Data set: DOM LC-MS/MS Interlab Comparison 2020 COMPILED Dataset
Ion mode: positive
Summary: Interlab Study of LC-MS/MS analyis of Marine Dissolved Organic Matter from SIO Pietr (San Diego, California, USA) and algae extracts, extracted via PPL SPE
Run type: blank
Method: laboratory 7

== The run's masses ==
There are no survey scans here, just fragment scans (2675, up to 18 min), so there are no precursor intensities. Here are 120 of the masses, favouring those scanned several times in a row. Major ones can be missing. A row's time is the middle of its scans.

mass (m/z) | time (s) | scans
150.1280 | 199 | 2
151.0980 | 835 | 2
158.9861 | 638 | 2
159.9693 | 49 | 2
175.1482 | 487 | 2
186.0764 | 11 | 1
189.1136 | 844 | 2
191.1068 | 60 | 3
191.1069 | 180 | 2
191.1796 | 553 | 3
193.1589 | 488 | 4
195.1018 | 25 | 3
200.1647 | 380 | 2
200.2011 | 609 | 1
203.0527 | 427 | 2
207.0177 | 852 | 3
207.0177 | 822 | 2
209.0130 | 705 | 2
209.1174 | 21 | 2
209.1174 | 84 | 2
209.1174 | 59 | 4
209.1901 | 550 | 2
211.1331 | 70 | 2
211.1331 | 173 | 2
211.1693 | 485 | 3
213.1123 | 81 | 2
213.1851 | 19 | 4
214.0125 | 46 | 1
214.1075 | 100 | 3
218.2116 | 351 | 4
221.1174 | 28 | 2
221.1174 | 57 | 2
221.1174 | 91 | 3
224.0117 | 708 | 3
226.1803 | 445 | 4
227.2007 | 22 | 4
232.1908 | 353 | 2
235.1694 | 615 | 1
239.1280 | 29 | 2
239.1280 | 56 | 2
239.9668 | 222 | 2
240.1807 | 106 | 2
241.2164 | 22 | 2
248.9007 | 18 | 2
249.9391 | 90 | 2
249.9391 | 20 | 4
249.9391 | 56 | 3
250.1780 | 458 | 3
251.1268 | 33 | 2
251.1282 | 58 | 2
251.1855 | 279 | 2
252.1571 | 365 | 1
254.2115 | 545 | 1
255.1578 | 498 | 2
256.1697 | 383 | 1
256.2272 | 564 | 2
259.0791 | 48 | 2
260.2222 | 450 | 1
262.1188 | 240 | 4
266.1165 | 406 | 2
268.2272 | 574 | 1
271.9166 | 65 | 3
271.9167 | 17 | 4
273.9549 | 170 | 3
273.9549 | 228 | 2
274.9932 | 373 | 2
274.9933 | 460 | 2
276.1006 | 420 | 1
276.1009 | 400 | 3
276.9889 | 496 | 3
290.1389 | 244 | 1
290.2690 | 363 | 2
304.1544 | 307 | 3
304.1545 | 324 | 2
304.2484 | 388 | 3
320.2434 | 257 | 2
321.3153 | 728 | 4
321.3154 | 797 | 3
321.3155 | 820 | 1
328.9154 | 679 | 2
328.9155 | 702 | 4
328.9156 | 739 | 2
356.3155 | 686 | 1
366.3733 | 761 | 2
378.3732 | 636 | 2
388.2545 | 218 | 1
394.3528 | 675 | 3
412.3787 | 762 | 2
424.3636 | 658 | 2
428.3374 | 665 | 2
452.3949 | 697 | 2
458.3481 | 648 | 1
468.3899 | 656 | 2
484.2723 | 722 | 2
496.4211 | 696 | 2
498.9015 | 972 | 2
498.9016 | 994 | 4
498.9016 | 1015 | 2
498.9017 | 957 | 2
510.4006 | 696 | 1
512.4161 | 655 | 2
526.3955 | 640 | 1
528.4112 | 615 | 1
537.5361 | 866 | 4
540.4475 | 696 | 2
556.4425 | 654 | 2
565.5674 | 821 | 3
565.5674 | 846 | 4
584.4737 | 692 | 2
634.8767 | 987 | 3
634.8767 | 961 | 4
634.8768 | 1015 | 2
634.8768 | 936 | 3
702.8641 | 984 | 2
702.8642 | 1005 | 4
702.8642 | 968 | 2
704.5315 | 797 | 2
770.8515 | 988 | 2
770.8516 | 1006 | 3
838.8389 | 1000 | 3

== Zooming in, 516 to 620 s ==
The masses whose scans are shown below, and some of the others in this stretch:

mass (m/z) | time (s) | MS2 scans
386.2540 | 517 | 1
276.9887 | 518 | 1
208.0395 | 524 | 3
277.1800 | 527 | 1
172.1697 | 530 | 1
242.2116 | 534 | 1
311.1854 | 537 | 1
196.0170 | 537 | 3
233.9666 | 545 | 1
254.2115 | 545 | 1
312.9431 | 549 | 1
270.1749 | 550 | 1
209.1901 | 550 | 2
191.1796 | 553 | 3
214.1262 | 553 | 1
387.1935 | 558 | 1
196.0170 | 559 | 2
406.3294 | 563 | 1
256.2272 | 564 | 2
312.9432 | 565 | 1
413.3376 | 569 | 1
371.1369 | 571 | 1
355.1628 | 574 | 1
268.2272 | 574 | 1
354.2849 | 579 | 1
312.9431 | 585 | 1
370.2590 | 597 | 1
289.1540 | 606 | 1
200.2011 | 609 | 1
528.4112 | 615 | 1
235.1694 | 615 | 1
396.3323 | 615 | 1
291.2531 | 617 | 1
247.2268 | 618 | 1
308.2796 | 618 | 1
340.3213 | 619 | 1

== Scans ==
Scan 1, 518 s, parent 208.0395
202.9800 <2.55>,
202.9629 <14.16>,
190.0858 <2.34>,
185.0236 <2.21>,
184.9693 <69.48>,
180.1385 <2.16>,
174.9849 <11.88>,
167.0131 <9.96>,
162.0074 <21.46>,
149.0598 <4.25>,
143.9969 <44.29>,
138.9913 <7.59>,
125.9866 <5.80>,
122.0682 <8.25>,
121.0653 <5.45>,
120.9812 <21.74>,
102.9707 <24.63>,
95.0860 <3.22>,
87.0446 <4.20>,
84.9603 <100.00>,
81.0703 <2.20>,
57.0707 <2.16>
Likely inorganic or metal-containing ion. (p = 0.80)

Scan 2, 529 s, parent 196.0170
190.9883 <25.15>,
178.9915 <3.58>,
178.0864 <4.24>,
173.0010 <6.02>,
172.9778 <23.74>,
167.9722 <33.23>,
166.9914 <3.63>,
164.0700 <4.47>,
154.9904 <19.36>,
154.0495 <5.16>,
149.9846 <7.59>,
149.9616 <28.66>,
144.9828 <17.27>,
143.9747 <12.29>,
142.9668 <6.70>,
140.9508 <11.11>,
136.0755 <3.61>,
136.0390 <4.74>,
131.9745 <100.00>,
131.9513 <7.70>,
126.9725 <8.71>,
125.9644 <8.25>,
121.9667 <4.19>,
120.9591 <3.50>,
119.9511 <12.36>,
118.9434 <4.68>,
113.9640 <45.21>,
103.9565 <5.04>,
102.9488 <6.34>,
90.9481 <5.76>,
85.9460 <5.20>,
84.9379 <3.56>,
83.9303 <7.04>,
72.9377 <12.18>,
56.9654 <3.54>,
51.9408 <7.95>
Likely inorganic or metal-containing ion. (p = 0.80)

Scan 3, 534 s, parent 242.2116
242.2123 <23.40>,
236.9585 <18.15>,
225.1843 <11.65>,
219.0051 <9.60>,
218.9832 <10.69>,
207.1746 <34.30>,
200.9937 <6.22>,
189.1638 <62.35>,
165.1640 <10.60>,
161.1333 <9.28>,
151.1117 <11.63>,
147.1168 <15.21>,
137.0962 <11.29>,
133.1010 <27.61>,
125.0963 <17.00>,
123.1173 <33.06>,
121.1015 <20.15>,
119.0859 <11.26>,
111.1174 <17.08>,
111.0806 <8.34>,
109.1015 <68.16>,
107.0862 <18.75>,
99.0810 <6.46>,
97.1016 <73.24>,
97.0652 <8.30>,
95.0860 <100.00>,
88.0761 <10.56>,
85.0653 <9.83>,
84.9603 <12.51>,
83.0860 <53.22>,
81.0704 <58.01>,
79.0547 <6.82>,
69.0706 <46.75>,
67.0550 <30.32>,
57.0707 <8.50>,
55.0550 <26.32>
Composition C14H28NO2+; not identified further. (p = 0.99).
Assigned peaks:
- 242.2123 precursor
- 207.1746 C14H23O+ loss of H2O + NH3
- 189.1638 C14H21+ loss of 2 H2O + NH3
- 165.1640 C12H21+ loss of C2H7NO2
- 161.1333 C12H17+
- 147.1168 C11H15+
- 133.1010 C10H13+
- 125.0963 C8H13O+ loss of C6H15NO
- 123.1173 C9H15+ loss of C5H13NO2
- 121.1015 C9H13+
- 119.0859 C9H11+
- 111.1174 C8H15+ loss of C6H13NO2
- 111.0806 C7H11O+ loss of C7H17NO
- 109.1015 C8H13+ loss of C6H15NO2
- 107.0862 C8H11+
- 99.0810 C6H11O+ loss of C8H17NO
- 97.1016 C7H13+ loss of C7H15NO2
- 97.0652 C6H9O+ loss of C8H19NO
- 95.0860 C7H11+ loss of C7H17NO2
- 85.0653 C5H9O+ loss of C9H19NO
- 83.0860 C6H11+ loss of C8H17NO2
- 81.0704 C6H9+ loss of C8H19NO2
- 79.0547 C6H7+
- 69.0706 C5H9+ loss of C9H19NO2
- 67.0550 C5H7+ loss of C9H21NO2
- 57.0707 C4H9+ loss of C10H19NO2
- 55.0550 C4H7+ loss of C10H21NO2

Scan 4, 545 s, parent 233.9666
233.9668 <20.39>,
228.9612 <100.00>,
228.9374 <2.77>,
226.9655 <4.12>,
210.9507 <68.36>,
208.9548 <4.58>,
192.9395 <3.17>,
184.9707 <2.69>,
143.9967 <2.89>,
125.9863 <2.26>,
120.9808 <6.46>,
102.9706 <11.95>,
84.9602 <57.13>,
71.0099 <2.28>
Likely inorganic or metal-containing ion. (p = 0.80)

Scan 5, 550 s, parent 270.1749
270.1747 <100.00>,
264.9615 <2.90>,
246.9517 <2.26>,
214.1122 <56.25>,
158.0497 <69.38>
C12H24N5S+; most likely C12H23N5S as [M+H]+. No structure assigned. (p = 0.99). Class: Triazines.
Ranked candidates for C12H23N5S [M+H]+:
- 0.45 CSc1nc(NC(C)(C)C)nc(NC(C)(C)C)n1
- 0.55 other
Assigned peaks:
- 270.1747 precursor
- 214.1122 C8H16N5S+ loss of C4H8

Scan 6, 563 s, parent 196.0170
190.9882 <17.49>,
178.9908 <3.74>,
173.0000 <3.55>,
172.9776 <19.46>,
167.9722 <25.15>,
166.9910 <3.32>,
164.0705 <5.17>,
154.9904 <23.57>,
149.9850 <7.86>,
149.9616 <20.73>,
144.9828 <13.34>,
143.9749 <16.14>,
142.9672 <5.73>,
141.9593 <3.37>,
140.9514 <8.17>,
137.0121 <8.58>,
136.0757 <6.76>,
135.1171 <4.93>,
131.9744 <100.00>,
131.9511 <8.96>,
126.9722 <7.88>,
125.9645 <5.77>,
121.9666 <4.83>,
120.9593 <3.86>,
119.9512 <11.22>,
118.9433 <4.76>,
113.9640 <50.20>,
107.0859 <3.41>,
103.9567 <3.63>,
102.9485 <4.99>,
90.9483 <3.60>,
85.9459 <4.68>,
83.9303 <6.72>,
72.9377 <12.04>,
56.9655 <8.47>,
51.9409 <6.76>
Likely inorganic or metal-containing ion. (p = 0.80)

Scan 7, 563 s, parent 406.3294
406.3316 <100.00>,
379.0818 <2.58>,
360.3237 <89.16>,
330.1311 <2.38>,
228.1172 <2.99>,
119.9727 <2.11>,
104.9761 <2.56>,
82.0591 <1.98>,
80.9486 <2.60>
C23H45NNaO3+; most likely C23H45NO3 as [M+Na]+. No structure assigned.

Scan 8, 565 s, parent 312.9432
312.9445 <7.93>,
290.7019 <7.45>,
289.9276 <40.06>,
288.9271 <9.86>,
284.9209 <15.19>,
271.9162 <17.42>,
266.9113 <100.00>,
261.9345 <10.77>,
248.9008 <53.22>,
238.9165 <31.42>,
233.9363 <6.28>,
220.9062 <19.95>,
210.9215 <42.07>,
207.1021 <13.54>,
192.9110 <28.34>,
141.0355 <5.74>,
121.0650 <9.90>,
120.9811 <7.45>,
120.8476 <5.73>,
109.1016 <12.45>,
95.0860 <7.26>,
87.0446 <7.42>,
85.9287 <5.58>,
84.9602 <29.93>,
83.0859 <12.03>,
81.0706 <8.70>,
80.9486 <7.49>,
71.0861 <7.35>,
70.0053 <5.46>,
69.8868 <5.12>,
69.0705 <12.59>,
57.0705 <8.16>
Likely inorganic or metal-containing ion. (p = 0.80)

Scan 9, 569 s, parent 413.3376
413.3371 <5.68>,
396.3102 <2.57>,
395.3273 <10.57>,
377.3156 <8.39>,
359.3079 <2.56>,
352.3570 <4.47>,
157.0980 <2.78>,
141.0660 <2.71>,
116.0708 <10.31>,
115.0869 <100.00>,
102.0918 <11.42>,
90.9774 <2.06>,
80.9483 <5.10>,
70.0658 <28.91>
C23H45N2O4+; most likely C23H44N2O4 as [M+H]+. No structure assigned. (p = 0.95). Class: Carboxylic acids and derivatives.
Assigned peaks:
- 413.3371 precursor
- 395.3273 C23H43N2O3+ loss of H2O
- 116.0708 C5H10NO2+
- 115.0869 C5H11N2O+
- 102.0918 C5H12NO+
- 70.0658 C4H8N+

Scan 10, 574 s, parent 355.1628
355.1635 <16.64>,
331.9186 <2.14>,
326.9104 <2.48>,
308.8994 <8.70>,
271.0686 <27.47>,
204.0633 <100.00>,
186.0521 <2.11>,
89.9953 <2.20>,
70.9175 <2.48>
Best structure, with high confidence: Isoxaben, CCC(C)(CC)c1cc(NC(=O)c2c(OC)cccc2OC)on1 (C18H24N2O4, [M+Na]+). (p = 0.92). Class: Benzene and substituted derivatives.
Ranked candidates for C18H24N2O4 [M+Na]+:
- 0.92 Isoxaben, CCC(C)(CC)c1cc(NC(=O)c2c(OC)cccc2OC)on1
- 0.08 other
Assigned peaks:
- 355.1635 precursor
- 204.0633 C9H11NNaO3+ loss of C9H13NO

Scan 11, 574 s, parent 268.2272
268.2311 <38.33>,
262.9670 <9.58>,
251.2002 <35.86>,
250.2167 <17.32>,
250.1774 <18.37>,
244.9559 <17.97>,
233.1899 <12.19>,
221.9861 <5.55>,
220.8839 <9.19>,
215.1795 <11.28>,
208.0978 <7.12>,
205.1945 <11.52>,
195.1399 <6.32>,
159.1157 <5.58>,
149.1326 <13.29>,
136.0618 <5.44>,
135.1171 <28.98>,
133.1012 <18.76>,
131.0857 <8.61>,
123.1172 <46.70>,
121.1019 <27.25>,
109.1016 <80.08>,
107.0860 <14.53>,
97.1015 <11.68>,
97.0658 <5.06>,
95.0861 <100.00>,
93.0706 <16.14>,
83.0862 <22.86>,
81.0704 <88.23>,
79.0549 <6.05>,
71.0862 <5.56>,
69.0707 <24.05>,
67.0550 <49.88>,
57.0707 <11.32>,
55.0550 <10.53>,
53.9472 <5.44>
Composition C16H30NO2+; not identified further. (p = 0.97).
Assigned peaks:
- 268.2311 precursor
- 250.2167 C16H28NO+ loss of H2O
- 233.1899 C16H25O+ loss of H2O + NH3
- 215.1795 C16H23+ loss of 2 H2O + NH3
- 149.1326 C11H17+ loss of C5H13NO2
- 135.1171 C10H15+ loss of C6H15NO2
- 133.1012 C10H13+
- 131.0857 C10H11+
- 123.1172 C9H15+ loss of C7H15NO2
- 121.1019 C9H13+ loss of C7H17NO2
- 109.1016 C8H13+ loss of C8H17NO2
- 107.0860 C8H11+ loss of C8H19NO2
- 97.1015 C7H13+ loss of C9H17NO2
- 97.0658 C6H9O+ loss of C10H21NO
- 95.0861 C7H11+ loss of C9H19NO2
- 93.0706 C7H9+ loss of C9H21NO2
- 83.0862 C6H11+ loss of C10H19NO2
- 81.0704 C6H9+ loss of C10H21NO2
- 79.0549 C6H7+ loss of C10H23NO2
- 71.0862 C5H11+ loss of C11H19NO2
- 69.0707 C5H9+ loss of C11H21NO2
- 67.0550 C5H7+
- 57.0707 C4H9+
- 55.0550 C4H7+

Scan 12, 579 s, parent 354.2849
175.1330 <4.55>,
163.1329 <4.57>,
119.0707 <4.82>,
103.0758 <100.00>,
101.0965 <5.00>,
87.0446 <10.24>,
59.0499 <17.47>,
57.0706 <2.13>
C17H40NO6+; most likely C17H36O6 as [M+NH4]+. No structure assigned. (p = 0.95). Class: Organooxygen compounds.
Ranked candidates for C17H36O6 [M+NH4]+:
- 0.42 CCCCOCCOCCOCOCCOCCOCCCC
- 0.58 other
Assigned peaks:
- 175.1330 C9H19O3+
- 163.1329 C8H19O3+ loss of C9H21NO3
- 119.0707 C5H11O3+
- 103.0758 C5H11O2+
- 101.0965 C6H13O+
- 87.0446 C4H7O2+
- 59.0499 C3H7O+

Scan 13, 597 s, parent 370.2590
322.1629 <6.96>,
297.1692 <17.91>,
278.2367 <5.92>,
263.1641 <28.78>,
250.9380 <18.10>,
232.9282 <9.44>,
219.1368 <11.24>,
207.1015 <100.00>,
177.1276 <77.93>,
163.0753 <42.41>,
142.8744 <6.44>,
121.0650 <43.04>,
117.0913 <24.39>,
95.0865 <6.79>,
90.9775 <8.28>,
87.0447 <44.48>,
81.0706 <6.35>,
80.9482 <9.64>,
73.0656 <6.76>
C20H36NO5+; most likely C20H32O5 as [M+NH4]+. No structure assigned. (p = 0.99).
Ranked candidates for C20H32O5 [M+NH4]+:
- 0.11 CCOCCOCCOC(=O)CCc1cc(C)c(O)c(C(C)(C)C)c1 (in silico)
- 0.89 other
Assigned peaks:
- 177.1276 C12H17O+ loss of C8H19NO4
- 163.0753 C10H11O2+
- 121.0650 C8H9O+
- 117.0913 C6H13O2+
- 95.0865 C7H11+
- 87.0447 C4H7O2+
- 81.0706 C6H9+
- 73.0656 C4H9O+

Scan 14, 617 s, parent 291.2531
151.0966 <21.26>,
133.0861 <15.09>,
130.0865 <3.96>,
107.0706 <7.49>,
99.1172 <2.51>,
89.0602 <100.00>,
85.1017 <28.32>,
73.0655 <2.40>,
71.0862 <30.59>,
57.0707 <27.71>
Tentatively 2-[2-(2-decoxyethoxy)ethoxy]ethanol, CCCCCCCCCCOCCOCCOCCO or a related isomer (C16H34O4, [M+H]+). (p = 0.54). Class: Organooxygen compounds.
Assigned peaks:
- 151.0966 C6H15O4+ loss of C10H20
- 107.0706 C4H11O3+ loss of C12H24O
- 85.1017 C6H13+
- 71.0862 C5H11+
- 57.0707 C4H9+

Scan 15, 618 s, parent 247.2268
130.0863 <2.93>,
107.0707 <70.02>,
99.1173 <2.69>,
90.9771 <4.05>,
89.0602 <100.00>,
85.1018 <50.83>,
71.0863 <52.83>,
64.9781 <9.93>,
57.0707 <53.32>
Tentatively 2-(2-decoxyethoxy)ethanol, CCCCCCCCCCOCCOCCO or a related isomer (C14H30O3, [M+H]+). (p = 0.69). Class: Organooxygen compounds.
Assigned peaks:
- 107.0707 C4H11O3+ loss of C10H20
- 85.1018 C6H13+ loss of C8H18O3
- 71.0863 C5H11+ loss of C9H20O3
- 57.0707 C4H9+ loss of C10H22O3

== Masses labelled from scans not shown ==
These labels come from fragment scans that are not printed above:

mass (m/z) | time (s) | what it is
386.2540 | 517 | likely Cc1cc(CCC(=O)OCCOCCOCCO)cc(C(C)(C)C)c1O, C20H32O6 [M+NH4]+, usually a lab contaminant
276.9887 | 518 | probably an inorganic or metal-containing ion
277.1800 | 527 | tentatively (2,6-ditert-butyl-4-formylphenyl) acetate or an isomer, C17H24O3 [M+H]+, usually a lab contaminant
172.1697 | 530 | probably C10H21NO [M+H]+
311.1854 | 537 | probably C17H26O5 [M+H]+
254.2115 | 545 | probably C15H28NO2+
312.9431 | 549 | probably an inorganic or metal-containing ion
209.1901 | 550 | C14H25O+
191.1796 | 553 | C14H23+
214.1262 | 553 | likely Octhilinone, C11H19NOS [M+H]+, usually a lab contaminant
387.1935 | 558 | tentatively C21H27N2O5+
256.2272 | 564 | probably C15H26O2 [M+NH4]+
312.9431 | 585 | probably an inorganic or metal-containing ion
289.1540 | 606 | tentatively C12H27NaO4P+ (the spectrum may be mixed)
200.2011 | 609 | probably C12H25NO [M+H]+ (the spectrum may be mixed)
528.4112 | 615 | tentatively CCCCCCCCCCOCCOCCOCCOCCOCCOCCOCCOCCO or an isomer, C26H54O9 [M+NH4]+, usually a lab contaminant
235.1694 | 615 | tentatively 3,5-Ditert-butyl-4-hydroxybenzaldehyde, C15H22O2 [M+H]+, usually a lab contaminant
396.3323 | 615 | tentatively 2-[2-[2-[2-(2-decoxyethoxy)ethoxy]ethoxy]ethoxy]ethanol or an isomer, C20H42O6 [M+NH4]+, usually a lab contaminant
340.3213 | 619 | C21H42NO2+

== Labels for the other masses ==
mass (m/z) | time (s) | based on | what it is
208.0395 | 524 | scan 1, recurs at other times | probably an inorganic or metal-containing ion (perhaps background, or a peak's tail)
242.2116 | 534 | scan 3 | C14H28NO2+
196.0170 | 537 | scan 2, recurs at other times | probably an inorganic or metal-containing ion (perhaps background, or a peak's tail)
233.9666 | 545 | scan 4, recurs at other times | probably an inorganic or metal-containing ion (perhaps background, or a peak's tail)
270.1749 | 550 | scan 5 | probably C12H23N5S [M+H]+
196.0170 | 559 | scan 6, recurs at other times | probably an inorganic or metal-containing ion (perhaps background, or a peak's tail)
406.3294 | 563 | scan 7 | probably C23H45NO3 [M+Na]+
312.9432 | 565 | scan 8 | probably an inorganic or metal-containing ion
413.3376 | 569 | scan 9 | probably C23H44N2O4 [M+H]+
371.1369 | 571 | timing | probably [M+K]+ of the molecule that gives 355.1628 (Isoxaben)
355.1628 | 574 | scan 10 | Isoxaben, C18H24N2O4 [M+Na]+
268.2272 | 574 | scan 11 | C16H30NO2+
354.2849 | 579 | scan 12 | probably C17H36O6 [M+NH4]+
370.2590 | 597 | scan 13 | probably C20H32O5 [M+NH4]+
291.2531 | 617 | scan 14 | tentatively 2-[2-(2-decoxyethoxy)ethoxy]ethanol or an isomer, C16H34O4 [M+H]+, usually a lab contaminant
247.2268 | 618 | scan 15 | tentatively 2-(2-decoxyethoxy)ethanol or an isomer, C14H30O3 [M+H]+, usually a lab contaminant
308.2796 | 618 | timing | probably [M+NH4]+ of the molecule that gives 291.2531 (tentatively 2-[2-(2-decoxyethoxy)ethoxy]ethanol or an isomer), usually a lab contaminant

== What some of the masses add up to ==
- At 574 s, 2 masses probably come from one molecule, Isoxaben (C18H24N2O4): 355.1628 [M+Na]+ and 371.1369 [M+K]+.
- At 617 s, 2 masses probably come from one molecule, tentatively 2-[2-(2-decoxyethoxy)ethoxy]ethanol or an isomer (C16H34O4), usually a lab contaminant: 291.2531 [M+H]+ and 308.2796 [M+NH4]+.